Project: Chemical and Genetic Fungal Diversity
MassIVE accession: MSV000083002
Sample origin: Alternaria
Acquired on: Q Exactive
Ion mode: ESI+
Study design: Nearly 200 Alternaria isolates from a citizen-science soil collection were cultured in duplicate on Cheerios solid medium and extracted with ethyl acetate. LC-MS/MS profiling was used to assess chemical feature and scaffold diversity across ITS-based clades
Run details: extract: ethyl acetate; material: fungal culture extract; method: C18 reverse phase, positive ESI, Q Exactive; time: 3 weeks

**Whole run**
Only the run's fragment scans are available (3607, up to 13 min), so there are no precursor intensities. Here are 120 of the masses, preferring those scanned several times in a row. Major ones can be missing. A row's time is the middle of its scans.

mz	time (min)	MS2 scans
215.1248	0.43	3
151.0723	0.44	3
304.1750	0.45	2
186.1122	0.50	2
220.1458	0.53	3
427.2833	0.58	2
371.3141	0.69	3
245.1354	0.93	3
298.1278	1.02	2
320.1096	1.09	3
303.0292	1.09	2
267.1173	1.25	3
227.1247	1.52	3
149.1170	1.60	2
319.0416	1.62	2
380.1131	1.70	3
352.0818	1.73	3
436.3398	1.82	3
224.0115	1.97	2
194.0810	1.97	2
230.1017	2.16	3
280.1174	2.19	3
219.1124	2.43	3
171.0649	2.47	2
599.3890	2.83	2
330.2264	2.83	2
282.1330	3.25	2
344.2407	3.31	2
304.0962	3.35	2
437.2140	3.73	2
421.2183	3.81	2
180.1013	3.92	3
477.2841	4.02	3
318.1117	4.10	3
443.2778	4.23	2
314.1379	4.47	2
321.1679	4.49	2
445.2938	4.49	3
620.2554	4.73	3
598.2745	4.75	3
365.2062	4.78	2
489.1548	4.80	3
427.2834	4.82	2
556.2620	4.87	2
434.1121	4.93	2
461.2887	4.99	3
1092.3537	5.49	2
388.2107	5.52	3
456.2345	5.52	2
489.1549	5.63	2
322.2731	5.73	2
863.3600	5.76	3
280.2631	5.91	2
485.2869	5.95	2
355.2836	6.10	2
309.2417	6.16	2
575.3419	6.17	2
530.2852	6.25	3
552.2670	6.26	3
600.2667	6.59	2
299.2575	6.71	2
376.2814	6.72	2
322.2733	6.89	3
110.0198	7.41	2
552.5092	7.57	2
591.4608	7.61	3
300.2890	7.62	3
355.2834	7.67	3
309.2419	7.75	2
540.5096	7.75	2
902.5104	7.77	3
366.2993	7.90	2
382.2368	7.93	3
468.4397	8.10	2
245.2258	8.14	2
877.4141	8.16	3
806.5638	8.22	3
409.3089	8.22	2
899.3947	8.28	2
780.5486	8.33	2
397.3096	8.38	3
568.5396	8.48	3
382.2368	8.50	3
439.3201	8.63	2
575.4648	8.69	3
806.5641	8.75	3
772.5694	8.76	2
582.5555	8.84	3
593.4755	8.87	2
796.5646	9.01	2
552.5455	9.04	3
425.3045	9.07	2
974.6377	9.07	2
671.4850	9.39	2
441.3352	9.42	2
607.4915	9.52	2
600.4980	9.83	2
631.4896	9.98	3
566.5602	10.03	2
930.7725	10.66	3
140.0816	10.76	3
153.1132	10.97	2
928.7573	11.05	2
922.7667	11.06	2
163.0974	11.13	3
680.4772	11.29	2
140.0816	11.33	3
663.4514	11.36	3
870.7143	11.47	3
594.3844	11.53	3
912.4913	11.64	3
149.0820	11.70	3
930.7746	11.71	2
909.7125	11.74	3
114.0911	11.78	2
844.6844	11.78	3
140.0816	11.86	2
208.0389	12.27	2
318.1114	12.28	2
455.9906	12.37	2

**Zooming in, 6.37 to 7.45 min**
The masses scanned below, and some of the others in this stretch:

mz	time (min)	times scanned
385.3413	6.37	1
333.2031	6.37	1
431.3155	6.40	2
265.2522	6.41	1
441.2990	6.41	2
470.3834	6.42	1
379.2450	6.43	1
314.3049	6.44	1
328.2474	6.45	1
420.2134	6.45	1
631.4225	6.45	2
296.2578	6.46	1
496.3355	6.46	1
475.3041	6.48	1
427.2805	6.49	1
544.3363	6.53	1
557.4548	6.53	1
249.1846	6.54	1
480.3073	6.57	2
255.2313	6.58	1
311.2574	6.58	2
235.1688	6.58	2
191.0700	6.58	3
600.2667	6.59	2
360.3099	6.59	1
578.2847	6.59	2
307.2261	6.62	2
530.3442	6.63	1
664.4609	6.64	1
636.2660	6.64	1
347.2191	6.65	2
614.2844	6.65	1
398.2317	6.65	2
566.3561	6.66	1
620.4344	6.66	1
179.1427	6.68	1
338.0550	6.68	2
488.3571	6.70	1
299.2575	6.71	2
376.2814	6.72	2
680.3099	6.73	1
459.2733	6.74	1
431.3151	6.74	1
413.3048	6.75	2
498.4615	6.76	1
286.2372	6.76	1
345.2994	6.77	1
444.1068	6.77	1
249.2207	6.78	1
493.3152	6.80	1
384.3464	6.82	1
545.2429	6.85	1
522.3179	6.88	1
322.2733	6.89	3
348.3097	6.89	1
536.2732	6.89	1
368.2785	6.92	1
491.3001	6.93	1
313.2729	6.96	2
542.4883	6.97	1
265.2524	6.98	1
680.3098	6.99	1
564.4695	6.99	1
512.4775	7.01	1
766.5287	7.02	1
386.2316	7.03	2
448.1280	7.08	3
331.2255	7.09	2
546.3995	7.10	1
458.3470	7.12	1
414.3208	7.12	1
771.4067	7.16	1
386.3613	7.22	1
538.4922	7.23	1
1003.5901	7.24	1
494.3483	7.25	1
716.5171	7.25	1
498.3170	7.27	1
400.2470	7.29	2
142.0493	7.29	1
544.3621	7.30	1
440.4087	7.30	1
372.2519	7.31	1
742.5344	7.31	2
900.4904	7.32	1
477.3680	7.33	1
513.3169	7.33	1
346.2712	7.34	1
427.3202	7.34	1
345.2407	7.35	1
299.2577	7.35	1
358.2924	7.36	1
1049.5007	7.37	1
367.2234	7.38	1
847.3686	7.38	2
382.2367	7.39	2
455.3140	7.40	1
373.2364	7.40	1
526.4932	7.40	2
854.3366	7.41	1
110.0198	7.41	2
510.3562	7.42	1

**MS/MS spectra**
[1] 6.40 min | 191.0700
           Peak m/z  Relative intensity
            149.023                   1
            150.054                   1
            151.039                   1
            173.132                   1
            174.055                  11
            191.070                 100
Best ion formula, uncertain: C11H11O3+. A better scan would help confirm this.

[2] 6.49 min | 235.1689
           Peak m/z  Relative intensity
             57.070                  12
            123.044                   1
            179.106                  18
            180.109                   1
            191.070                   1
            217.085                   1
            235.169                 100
Likely 3,5-Ditert-butyl-4-hydroxybenzaldehyde, CC(C)(C)c1cc(C=O)cc(C(C)(C)C)c1O (C15H22O2, [M+H]+). (p = 0.88).
Possible structures for C15H22O2 [M+H]+ (probability):
3,5-Ditert-butyl-4-hydroxybenzaldehyde, CC(C)(C)c1cc(C=O)cc(C(C)(C)C)c1O 0.88
3,5-Di-tert-butylsalicylaldehyde, CC(C)(C)c1cc(C=O)c(O)c(C(C)(C)C)c1 0.06
not listed 0.06
Annotated peaks:
57.070 = C4H9+ (piece *C(C)(C)C)
123.044 = C7H7O2+
179.106 = C11H15O2+ (piece *c1cc(C=O)cc(C(C)(C)C)c1O)
235.169 = precursor

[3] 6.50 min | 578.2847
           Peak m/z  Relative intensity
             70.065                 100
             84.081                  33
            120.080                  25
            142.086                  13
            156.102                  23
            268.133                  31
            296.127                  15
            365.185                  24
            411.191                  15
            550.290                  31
C32H40N3O7+; most likely C32H39N3O7 as [M+H]+. No structure assigned. (p = 1.00). Likely class: Peptidomimetics.
Annotated peaks:
70.065 = C4H8N+
84.081 = C5H10N+
120.080 = C8H10N+
142.086 = C7H12NO2+
156.102 = C8H14NO2+
268.133 = C17H18NO2+
296.127 = C18H18NO3+
365.185 = C22H25N2O3+
411.191 = C23H27N2O5+
550.290 = C31H40N3O6+

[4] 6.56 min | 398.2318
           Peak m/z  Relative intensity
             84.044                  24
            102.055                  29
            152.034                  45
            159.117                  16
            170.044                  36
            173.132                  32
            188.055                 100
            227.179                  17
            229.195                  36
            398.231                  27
C24H32NO4+; most likely C24H31NO4 as [M+H]+. No structure assigned. (p = 0.94). Likely class: Pyrrolines.
Possible structures for C24H31NO4 [M+H]+ (probability):
Altercrasin E, CC=CC1C=C2C=CC3CC(C)CCC3C2(C)C(=O)C12C(=O)NC(C(C)O)C2=O 0.15
CC=CC=CC1C=CC2CC(C)C=CC2C1(C)C(O)=C1C(=O)NC(C(C)O)C1=O (in silico) 0.10
not listed 0.75
Annotated peaks:
84.044 = C4H6NO+
102.055 = C4H8NO2+
152.034 = C7H6NO3+
159.117 = C12H15+
170.044 = C7H8NO4+
173.132 = C13H17+
227.179 = C17H23+
229.195 = C17H25+
398.231 = precursor

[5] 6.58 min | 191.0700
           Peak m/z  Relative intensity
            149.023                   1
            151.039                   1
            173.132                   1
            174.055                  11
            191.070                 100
Best ion formula, uncertain: C11H11O3+. A better scan would help confirm this.

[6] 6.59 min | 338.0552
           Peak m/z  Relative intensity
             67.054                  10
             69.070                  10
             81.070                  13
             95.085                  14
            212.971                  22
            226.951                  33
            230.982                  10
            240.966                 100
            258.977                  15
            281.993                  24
Likely inorganic or metal-containing ion. (p = 0.80)

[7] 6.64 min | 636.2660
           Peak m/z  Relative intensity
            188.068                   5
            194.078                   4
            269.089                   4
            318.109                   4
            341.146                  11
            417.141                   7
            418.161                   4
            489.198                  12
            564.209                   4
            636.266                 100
C35H39N3NaO7+; most likely C35H39N3O7 as [M+Na]+. No structure assigned. (p = 0.93). Likely class: Peptidomimetics. This ion alone may not settle the call.
Annotated peaks:
188.068 = C9H11NNaO2+
194.078 = C8H13NNaO3+
269.089 = C13H14N2NaO3+
318.109 = C18H17NNaO3+
341.146 = C17H22N2NaO4+
417.141 = C22H22N2NaO5+
489.198 = C26H30N2NaO6+
564.209 = C31H31N3NaO6+
636.266 = precursor

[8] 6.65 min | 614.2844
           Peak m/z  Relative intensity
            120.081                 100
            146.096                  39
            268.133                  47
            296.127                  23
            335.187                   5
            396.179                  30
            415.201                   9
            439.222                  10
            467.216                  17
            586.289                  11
Appears at about the same time as scan 7, and together they fit one molecule, C35H39N3O7, as [M+Na]+ there and [M+H]+ here. So this ion is probably C35H40N3O7+.
Possible structures for C35H39N3O7 [M+H]+ (probability):
CC1NC(=O)C(C(C)C)OC(=O)C(Cc2ccccc2)NC(=O)C(Cc2ccccc2)OC(=O)C(Cc2ccccc2)NC1=O (in silico) 0.13
not listed 0.87
Annotated peaks:
120.081 = C8H10N+
146.096 = C10H12N+
268.133 = C17H18NO2+
296.127 = C18H18NO3+
396.179 = C23H26NO5+
415.201 = C26H27N2O3+
439.222 = C25H31N2O5+
467.216 = C26H31N2O6+
586.289 = C34H40N3O6+

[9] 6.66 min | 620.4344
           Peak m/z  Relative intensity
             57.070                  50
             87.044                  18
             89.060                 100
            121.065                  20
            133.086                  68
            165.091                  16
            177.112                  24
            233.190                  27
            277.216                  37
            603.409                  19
Ion formula C32H62NO10+; adduct and structure open. (p = 1.00).
Annotated peaks:
57.070 = C4H9+
87.044 = C4H7O2+
89.060 = C4H9O2+
121.065 = C8H9O+
133.086 = C6H13O3+
165.091 = C10H13O2+
177.112 = C8H17O4+
233.190 = C16H25O+
277.216 = C18H29O2+
603.409 = C32H59O10+

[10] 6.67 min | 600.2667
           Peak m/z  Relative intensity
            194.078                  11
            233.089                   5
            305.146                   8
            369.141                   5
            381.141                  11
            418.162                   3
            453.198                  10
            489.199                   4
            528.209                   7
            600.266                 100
Elutes with scan 3, and together they fit one molecule, C32H39N3O7, as [M+H]+ there and [M+Na]+ here. That would make the ion C32H39N3NaO7+.
Annotated peaks:
194.078 = C8H13NNaO3+
233.089 = C10H14N2NaO3+
305.146 = C14H22N2NaO4+
369.141 = C18H22N2NaO5+
381.141 = C19H22N2NaO5+
418.162 = C23H25NNaO5+
453.198 = C23H30N2NaO6+
489.199 = C26H30N2NaO6+
528.209 = C28H31N3NaO6+
600.266 = precursor

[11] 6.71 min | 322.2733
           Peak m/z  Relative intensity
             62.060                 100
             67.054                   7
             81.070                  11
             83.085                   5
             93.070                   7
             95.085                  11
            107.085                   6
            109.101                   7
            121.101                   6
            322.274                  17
A weak lead: NAE 18:3, C20H35NO2, [M+H]+. (p = 0.97).
Annotated peaks:
62.060 = C2H8NO+
67.054 = C5H7+
81.070 = C6H9+
83.085 = C6H11+
93.070 = C7H9+
95.085 = C7H11+
107.085 = C8H11+
109.101 = C8H13+
121.101 = C9H13+
322.274 = precursor

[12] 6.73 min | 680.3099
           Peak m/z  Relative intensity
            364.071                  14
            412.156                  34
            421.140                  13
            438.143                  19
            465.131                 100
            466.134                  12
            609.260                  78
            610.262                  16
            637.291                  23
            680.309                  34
Unknown.

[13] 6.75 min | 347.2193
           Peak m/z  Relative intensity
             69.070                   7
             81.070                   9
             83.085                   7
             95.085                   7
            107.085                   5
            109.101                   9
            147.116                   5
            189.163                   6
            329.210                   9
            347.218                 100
C19H32NaO4+; most likely C19H32O4 as [M+Na]+. No structure assigned. (p = 0.76).
Annotated peaks:
69.070 = C5H9+
81.070 = C6H9+
83.085 = C6H11+
95.085 = C7H11+
107.085 = C8H11+
109.101 = C8H13+
147.116 = C11H15+
189.163 = C14H21+
347.218 = precursor

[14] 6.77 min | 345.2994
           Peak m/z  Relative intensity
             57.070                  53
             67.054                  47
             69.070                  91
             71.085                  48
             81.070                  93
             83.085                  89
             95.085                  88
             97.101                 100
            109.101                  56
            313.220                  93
C20H41O4+; most likely C20H40O4 as [M+H]+. No structure assigned. (p = 0.96). Likely class: Fatty Acyls.
Annotated peaks:
57.070 = C4H9+
67.054 = C5H7+
69.070 = C5H9+
71.085 = C5H11+
81.070 = C6H9+
83.085 = C6H11+
95.085 = C7H11+
97.101 = C7H13+
109.101 = C8H13+

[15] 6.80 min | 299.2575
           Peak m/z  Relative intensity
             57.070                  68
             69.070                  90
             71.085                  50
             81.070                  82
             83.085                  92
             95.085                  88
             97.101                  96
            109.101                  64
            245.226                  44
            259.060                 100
Ion formula C18H35O3+; adduct and structure open. (p = 1.00).
Annotated peaks:
57.070 = C4H9+
69.070 = C5H9+
71.085 = C5H11+
81.070 = C6H9+
83.085 = C6H11+
95.085 = C7H11+
97.101 = C7H13+
109.101 = C8H13+
245.226 = C18H29+

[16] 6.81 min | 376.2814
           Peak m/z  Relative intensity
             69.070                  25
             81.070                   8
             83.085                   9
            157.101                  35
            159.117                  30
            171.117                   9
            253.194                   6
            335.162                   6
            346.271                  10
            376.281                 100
Best ion formula, uncertain: C21H39NNaO3+. This ion alone may not settle the call. (p = 0.77).
Annotated peaks:
69.070 = C5H9+
81.070 = C6H9+
83.085 = C6H11+
157.101 = C12H13+
159.117 = C12H15+
171.117 = C13H15+
253.194 = C19H25+
346.271 = C20H37NNaO2+
376.281 = precursor

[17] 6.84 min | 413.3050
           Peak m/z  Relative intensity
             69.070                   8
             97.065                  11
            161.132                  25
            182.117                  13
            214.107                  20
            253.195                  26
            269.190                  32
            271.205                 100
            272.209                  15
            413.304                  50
C27H41O3+; most likely C27H40O3 as [M+H]+. No structure assigned. (p = 0.78).
Annotated peaks:
69.070 = C5H9+
97.065 = C6H9O+
161.132 = C12H17+
253.195 = C19H25+
269.190 = C19H25O+
271.205 = C19H27O+
413.304 = precursor

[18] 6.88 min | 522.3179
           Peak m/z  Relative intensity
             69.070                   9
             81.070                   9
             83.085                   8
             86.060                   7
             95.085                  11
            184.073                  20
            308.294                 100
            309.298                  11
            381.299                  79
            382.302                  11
Ion formula C25H49NO8P+; adduct and structure open. (p = 0.99). Likely class: Glycerophospholipids.
Annotated peaks:
69.070 = C5H9+
81.070 = C6H9+
83.085 = C6H11+
86.060 = C4H8NO+
95.085 = C7H11+
184.073 = C5H15NO4P+
308.294 = C20H38NO+
381.299 = C23H41O4+

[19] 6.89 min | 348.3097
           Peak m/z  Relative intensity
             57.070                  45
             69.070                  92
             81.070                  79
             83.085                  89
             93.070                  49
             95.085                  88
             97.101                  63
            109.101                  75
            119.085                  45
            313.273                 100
C19H42NO4+; most likely C19H38O4 as [M+NH4]+. No structure assigned. (p = 0.96). Likely class: Fatty Acyls.
Possible structures for C19H38O4 [M+NH4]+ (probability):
9-hydroxy-10-methoxyoctadecanoic acid, CCCCCCCCC(OC)C(O)CCCCCCCC(=O)O 0.23
methyl 9,18-dihydroxyoctadecanoate, COC(=O)CCCCCCCC(O)CCCCCCCCCO 0.08
10-hydroxy-9-methoxyoctadecanoic acid, CCCCCCCCC(O)C(CCCCCCCC(=O)O)OC 0.07
methyl 10,18-dihydroxyoctadecanoate, COC(=O)CCCCCCCCC(O)CCCCCCCCO 0.04
not listed 0.58
Annotated peaks:
57.070 = C4H9+
69.070 = C5H9+
81.070 = C6H9+
83.085 = C6H11+
93.070 = C7H9+
95.085 = C7H11+
97.101 = C7H13+
109.101 = C8H13+
119.085 = C9H11+
313.273 = C19H37O3+

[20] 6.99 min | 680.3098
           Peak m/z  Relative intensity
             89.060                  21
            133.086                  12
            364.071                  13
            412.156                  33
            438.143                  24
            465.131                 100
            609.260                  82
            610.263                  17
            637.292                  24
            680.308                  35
Low-mass fragments fit 133.086 C6H13O3+, 89.060 C4H9O2+. Often a marker: 89.060 (polyethylene glycol unit); isomers are possible.

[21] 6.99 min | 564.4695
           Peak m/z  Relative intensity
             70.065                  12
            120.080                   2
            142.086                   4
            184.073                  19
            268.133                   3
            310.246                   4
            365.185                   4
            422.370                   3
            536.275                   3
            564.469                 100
Low-mass fragments fit 142.086 C7H12NO2+, 120.080 C8H10N+, 70.065 C4H8N+. Often a marker: 70.065 (proline immonium); isomers are possible.

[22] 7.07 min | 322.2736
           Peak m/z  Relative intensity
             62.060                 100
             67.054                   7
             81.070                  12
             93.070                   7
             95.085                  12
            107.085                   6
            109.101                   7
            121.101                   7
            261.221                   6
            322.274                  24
A weak lead: NAE 18:3, C20H35NO2, [M+H]+. (p = 0.98).
Annotated peaks:
62.060 = C2H8NO+
67.054 = C5H7+
81.070 = C6H9+
93.070 = C7H9+
95.085 = C7H11+
107.085 = C8H11+
109.101 = C8H13+
121.101 = C9H13+
261.221 = C18H29O+
322.274 = precursor

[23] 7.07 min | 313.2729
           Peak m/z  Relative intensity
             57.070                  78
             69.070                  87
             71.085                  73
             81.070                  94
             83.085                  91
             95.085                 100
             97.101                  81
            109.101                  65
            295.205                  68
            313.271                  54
Comes out with scan 19, and together they fit one molecule, C19H38O4, as [M+NH4]+ there and [M+H-H2O]+ here. Without that clue: Formula candidates: C19H37O3+, score 0.76. If C19H37O3+: assigned product ions: 109.101 C8H13+, 97.101 C7H13+, 95.085 C7H11+, 83.085 C6H11+, 81.070 C6H9+, 71.085 C5H11+, 69.070 C5H9+, 57.070 C4H9+.

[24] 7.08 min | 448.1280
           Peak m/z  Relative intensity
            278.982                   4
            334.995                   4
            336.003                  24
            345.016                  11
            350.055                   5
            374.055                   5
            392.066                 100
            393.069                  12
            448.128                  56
Likely metal adduct ion. (p = 0.50)

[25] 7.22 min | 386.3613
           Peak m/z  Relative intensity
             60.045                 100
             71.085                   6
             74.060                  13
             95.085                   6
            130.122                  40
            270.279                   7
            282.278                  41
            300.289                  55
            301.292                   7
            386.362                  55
Ion formula C23H48NO3+; adduct and structure open. (p = 0.96).
Annotated peaks:
60.045 = C2H6NO+
71.085 = C5H11+
74.060 = C3H8NO+
95.085 = C7H11+
130.122 = C7H16NO+
270.279 = C17H36NO+
282.278 = C18H36NO+
300.289 = C18H38NO2+
386.362 = precursor

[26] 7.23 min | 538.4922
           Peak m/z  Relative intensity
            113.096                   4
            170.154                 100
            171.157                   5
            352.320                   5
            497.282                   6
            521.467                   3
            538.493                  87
C32H64N3O3+; most likely C32H63N3O3 as [M+H]+. No structure assigned. (p = 0.83).
Annotated peaks:
113.096 = C7H13O+
170.154 = C10H20NO+
352.320 = C22H42NO2+
538.493 = precursor

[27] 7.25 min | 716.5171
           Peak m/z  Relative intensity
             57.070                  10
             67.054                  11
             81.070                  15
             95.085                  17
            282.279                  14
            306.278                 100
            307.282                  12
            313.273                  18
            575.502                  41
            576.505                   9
Low-mass fragments fit 95.085 C7H11+, 81.070 C6H9+, 67.054 C5H7+, 57.070 C4H9+.

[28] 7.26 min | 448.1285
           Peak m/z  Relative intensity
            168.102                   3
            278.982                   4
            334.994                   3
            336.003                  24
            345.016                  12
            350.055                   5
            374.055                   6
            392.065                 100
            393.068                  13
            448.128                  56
Likely metal adduct ion. (p = 0.50)

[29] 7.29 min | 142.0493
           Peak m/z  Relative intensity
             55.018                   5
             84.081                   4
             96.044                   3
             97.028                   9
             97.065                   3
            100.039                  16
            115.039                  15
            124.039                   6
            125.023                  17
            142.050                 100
Ion formula C6H8NO3+; adduct and structure open. (p = 0.99).
Annotated peaks:
55.018 = C3H3O+
96.044 = C5H6NO+
97.028 = C5H5O2+
100.039 = C4H6NO2+
115.039 = C5H7O3+
124.039 = C6H6NO2+
125.023 = C6H5O3+
142.050 = precursor

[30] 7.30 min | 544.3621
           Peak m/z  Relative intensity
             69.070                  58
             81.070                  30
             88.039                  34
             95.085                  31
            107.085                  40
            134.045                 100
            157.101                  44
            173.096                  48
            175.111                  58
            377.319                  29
Ion formula C32H50NO6+; adduct and structure open. (p = 0.91).
Annotated peaks:
69.070 = C5H9+
81.070 = C6H9+
88.039 = C3H6NO2+
95.085 = C7H11+
107.085 = C8H11+
134.045 = C4H8NO4+
157.101 = C12H13+
173.096 = C12H13O+
175.111 = C12H15O+
377.319 = C28H41+

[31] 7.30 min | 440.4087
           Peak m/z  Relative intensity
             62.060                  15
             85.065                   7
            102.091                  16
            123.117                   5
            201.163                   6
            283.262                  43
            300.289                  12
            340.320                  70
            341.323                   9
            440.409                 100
C27H54NO3+; most likely C27H53NO3 as [M+H]+. No structure assigned. (p = 0.97). Likely class: Fatty Acyls.
Possible structures for C27H53NO3 [M+H]+ (probability):
CCCCCCCCCCCCCCCC(=O)OCCN1C(C)(C)CC(O)CC1(C)C (in silico) 0.20
not listed 0.80
Annotated peaks:
62.060 = C2H8NO+
85.065 = C5H9O+
102.091 = C5H12NO+
123.117 = C9H15+
201.163 = C15H21+
283.262 = C18H35O2+
300.289 = C18H38NO2+
340.320 = C21H42NO2+
440.409 = precursor

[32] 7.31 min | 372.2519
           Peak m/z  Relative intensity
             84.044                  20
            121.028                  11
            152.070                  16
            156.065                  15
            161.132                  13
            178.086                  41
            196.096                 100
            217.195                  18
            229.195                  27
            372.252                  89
C23H34NO3+; most likely C23H33NO3 as [M+H]+. No structure assigned. (p = 0.89).
Annotated peaks:
84.044 = C4H6NO+
121.028 = C7H5O2+
152.070 = C8H10NO2+
156.065 = C7H10NO3+
161.132 = C12H17+
178.086 = C10H12NO2+
196.096 = C10H14NO3+
217.195 = C16H25+
229.195 = C17H25+
372.252 = precursor

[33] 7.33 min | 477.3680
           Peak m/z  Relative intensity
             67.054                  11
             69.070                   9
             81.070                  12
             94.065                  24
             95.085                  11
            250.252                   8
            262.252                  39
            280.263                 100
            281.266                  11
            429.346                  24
Best ion formula, uncertain: C28H49N2O4+. (p = 0.77).
Annotated peaks:
67.054 = C5H7+
69.070 = C5H9+
81.070 = C6H9+
94.065 = C6H8N+
95.085 = C7H11+
250.252 = C17H32N+
262.252 = C18H32N+
280.263 = C18H34NO+
429.346 = C27H45N2O2+

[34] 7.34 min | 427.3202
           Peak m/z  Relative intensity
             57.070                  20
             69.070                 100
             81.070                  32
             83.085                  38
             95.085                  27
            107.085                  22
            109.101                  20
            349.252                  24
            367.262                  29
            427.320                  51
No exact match. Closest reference: Ergosterol peroxide, CC(C)C(C)C=CC(C)C1CCC2C1(C)CCC1C23C=CC2(CC(O)CCC12C)OO3 ([M+H]+ 429.3363), shifted by -2.0157 (-H2). So [M+H]+ of C28H42O3. The scaffold is a hypothesis.
Annotated peaks:
57.070 = C4H9+
69.070 = C5H9+
81.070 = C6H9+
83.085 = C6H11+
95.085 = C7H11+
107.085 = C8H11+
109.101 = C8H13+
427.320 = precursor

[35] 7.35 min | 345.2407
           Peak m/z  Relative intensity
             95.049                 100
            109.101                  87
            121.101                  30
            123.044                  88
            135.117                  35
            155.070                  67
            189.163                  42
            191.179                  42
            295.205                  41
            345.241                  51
Ion formula C22H33O3+; adduct and structure open. (p = 1.00). Likely class: Prenol lipids.
Possible structures for C22H32O3 [M+H]+ (probability):
Tricycloalternarene 5b, COC1CCC2=C(CC3C(C(C)=CCC=C(C)C)CCC3(C)O2)C1=O 0.09
Tricycloalternarene 5a, COC1CCC(=O)C2=C1OC1(C)CCC(C(C)=CCC=C(C)C)C1C2 0.06
not listed 0.85
Annotated peaks:
95.049 = C6H7O+
109.101 = C8H13+
121.101 = C9H13+
123.044 = C7H7O2+
135.117 = C10H15+
155.070 = C8H11O3+
189.163 = C14H21+
191.179 = C14H23+
295.205 = C21H27O+
345.241 = precursor

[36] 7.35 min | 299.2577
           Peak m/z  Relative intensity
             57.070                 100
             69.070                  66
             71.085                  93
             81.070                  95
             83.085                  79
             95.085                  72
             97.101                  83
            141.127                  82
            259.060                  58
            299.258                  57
Ion formula C18H35O3+; adduct and structure open. (p = 1.00). Likely class: Fatty Acyls.
Annotated peaks:
57.070 = C4H9+
69.070 = C5H9+
71.085 = C5H11+
81.070 = C6H9+
83.085 = C6H11+
95.085 = C7H11+
97.101 = C7H13+
141.127 = C9H17O+
299.258 = precursor

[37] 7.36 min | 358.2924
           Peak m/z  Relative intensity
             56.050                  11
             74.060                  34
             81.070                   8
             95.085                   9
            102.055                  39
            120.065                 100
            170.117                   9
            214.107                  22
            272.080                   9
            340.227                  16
Ion formula C18H41NNaO4+; adduct and structure open. This ion alone may not settle the call. (p = 0.91).
Annotated peaks:
56.050 = C3H6N+
74.060 = C3H8NO+
81.070 = C6H9+
95.085 = C7H11+
102.055 = C4H8NO2+
120.065 = C4H10NO3+

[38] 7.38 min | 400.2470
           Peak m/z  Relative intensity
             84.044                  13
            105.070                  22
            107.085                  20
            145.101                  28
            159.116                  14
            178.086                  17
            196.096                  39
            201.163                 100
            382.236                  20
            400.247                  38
Altersetin, C24H33NO4, [M+H]+, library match (level 2). SMILES CC=CC=CC1C=CC2CC(C)CCC2C1(C)C(O)=C1C(=O)C(C(C)O)N=C1O The spectrum does not separate it from CC=CC=CC1C=CC2CC(C)CCC2C1(C)C(=O)c1c(O)[nH]c(C(C)O)c1O. (Pyrrolines).
Annotated peaks:
84.044 = C4H6NO+
105.070 = C8H9+
107.085 = C8H11+
145.101 = C11H13+
159.116 = C12H15+
178.086 = C10H12NO2+
196.096 = C10H14NO3+
201.163 = C15H21+
382.236 = C24H32NO3+
400.247 = precursor

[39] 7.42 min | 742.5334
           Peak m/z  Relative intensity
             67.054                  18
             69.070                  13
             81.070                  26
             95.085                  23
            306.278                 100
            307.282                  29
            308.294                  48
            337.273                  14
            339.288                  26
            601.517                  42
phosphatidylethanolamine; PE 36:3; C41H76NO8P; [M+H]+. Sum composition; the individual chains are not resolved.
Annotated peaks:
67.054 = C5H7+
69.070 = C5H9+
81.070 = C6H9+
95.085 = C7H11+
306.278 = C20H36NO+
308.294 = C20H38NO+
337.273 = C21H37O3+
339.288 = C21H39O3+
601.517 = C39H69O4+

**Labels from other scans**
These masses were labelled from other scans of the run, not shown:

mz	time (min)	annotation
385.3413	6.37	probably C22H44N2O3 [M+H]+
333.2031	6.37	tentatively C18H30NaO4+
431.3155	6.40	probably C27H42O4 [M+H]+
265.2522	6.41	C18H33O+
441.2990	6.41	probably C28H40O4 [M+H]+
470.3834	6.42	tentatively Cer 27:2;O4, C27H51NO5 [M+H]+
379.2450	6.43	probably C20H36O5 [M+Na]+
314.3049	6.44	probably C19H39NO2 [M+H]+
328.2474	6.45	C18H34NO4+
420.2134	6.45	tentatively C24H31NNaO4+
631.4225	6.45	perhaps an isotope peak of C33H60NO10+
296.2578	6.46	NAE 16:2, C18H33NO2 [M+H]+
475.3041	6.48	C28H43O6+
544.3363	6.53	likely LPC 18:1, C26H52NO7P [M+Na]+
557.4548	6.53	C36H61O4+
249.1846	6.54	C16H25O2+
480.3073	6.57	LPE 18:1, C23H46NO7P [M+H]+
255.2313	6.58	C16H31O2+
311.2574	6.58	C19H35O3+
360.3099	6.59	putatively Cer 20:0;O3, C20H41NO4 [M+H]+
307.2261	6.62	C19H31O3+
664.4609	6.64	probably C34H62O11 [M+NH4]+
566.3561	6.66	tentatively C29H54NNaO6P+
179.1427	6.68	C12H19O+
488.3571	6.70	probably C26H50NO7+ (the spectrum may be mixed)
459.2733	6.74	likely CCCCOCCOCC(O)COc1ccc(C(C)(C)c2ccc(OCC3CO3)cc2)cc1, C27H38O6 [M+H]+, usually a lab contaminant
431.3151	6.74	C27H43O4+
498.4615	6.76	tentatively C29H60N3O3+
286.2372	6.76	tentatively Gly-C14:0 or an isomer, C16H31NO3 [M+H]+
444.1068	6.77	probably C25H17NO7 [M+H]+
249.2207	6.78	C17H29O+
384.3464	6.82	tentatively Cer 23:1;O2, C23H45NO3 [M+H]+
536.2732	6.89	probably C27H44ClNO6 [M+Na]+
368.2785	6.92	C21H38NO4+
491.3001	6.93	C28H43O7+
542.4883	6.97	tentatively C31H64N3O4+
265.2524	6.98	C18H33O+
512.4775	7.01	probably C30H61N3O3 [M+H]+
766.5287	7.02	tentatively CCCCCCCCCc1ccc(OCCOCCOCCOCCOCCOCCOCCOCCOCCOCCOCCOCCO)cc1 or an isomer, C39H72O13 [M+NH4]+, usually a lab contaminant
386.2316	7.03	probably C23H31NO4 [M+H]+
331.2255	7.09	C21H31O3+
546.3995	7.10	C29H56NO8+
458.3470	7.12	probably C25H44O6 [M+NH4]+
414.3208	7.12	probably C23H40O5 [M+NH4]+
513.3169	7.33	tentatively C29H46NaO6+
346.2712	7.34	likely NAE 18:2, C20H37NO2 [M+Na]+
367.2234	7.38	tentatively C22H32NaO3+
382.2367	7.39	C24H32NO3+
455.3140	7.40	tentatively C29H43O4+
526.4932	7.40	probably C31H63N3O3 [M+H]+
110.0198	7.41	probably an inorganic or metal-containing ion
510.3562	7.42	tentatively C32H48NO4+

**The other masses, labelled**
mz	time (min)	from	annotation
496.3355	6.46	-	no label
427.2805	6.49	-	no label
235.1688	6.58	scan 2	likely 3,5-Ditert-butyl-4-hydroxybenzaldehyde, C15H22O2 [M+H]+, usually a lab contaminant
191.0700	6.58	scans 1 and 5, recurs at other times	tentatively C11H11O3+ (perhaps background, or a peak's tail)
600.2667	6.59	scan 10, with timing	probably [M+Na]+ of the molecule that gives 578.2847 (C32H39N3O7)
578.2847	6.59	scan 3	probably C32H39N3O7 [M+H]+
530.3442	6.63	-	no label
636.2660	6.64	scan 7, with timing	probably [M+Na]+ of the molecule that gives 614.2844 (C35H39N3O7)
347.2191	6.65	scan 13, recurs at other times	probably C19H32O4 [M+Na]+ (perhaps background, or a peak's tail)
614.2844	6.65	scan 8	probably C35H39N3O7 [M+H]+
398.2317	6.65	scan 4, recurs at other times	probably C24H31NO4 [M+H]+ (perhaps background, or a peak's tail)
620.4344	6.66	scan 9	C32H62NO10+
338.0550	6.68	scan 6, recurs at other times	probably an inorganic or metal-containing ion (perhaps background, or a peak's tail)
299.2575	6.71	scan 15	C18H35O3+
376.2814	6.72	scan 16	tentatively C21H39NNaO3+
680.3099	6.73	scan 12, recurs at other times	no label (perhaps background, or a peak's tail)
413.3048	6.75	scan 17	probably C27H40O3 [M+H]+
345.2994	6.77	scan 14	probably C20H40O4 [M+H]+
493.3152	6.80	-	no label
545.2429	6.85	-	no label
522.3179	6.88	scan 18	C25H49NO8P+
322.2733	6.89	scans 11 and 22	tentatively NAE 18:3, C20H35NO2 [M+H]+
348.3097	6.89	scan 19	probably C19H38O4 [M+NH4]+
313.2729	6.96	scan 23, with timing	probably [M+H-H2O]+ of the molecule that gives 348.3097 (C19H38O4)
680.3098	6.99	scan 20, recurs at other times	no label (perhaps background, or a peak's tail)
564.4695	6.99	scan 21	no label
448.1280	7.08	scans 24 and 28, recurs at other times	probably a metal adduct ion (perhaps background, or a peak's tail)
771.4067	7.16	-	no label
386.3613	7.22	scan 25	C23H48NO3+
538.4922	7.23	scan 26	probably C32H63N3O3 [M+H]+
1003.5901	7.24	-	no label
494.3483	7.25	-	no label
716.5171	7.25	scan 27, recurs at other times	no label (perhaps background, or a peak's tail)
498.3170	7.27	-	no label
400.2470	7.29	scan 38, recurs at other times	putatively Altersetin or an isomer, C24H33NO4 [M+H]+ (perhaps background, or a peak's tail)
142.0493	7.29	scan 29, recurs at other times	C6H8NO3+ (perhaps background, or a peak's tail)
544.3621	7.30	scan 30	C32H50NO6+
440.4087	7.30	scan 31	probably C27H53NO3 [M+H]+
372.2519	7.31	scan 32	probably C23H33NO3 [M+H]+
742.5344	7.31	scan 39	PE 36:3, C41H76NO8P [M+H]+
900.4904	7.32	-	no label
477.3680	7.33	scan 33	tentatively C28H49N2O4+
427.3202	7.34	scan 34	probably C28H42O3 [M+H]+
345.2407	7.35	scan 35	C22H33O3+
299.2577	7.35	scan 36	C18H35O3+
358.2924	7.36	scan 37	probably C18H41NNaO4+
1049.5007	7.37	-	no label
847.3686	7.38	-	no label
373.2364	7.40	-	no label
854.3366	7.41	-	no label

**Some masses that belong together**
- At 6.59 min, 2 masses probably come from one molecule, C32H39N3O7: 578.2847 [M+H]+ and 600.2667 [M+Na]+.
- At 6.65 min, 2 masses probably come from one molecule, C35H39N3O7: 614.2844 [M+H]+ and 636.2660 [M+Na]+.
- At 6.89 min, 2 masses probably come from one molecule, C19H38O4: 348.3097 [M+NH4]+ and 313.2729 [M+H-H2O]+.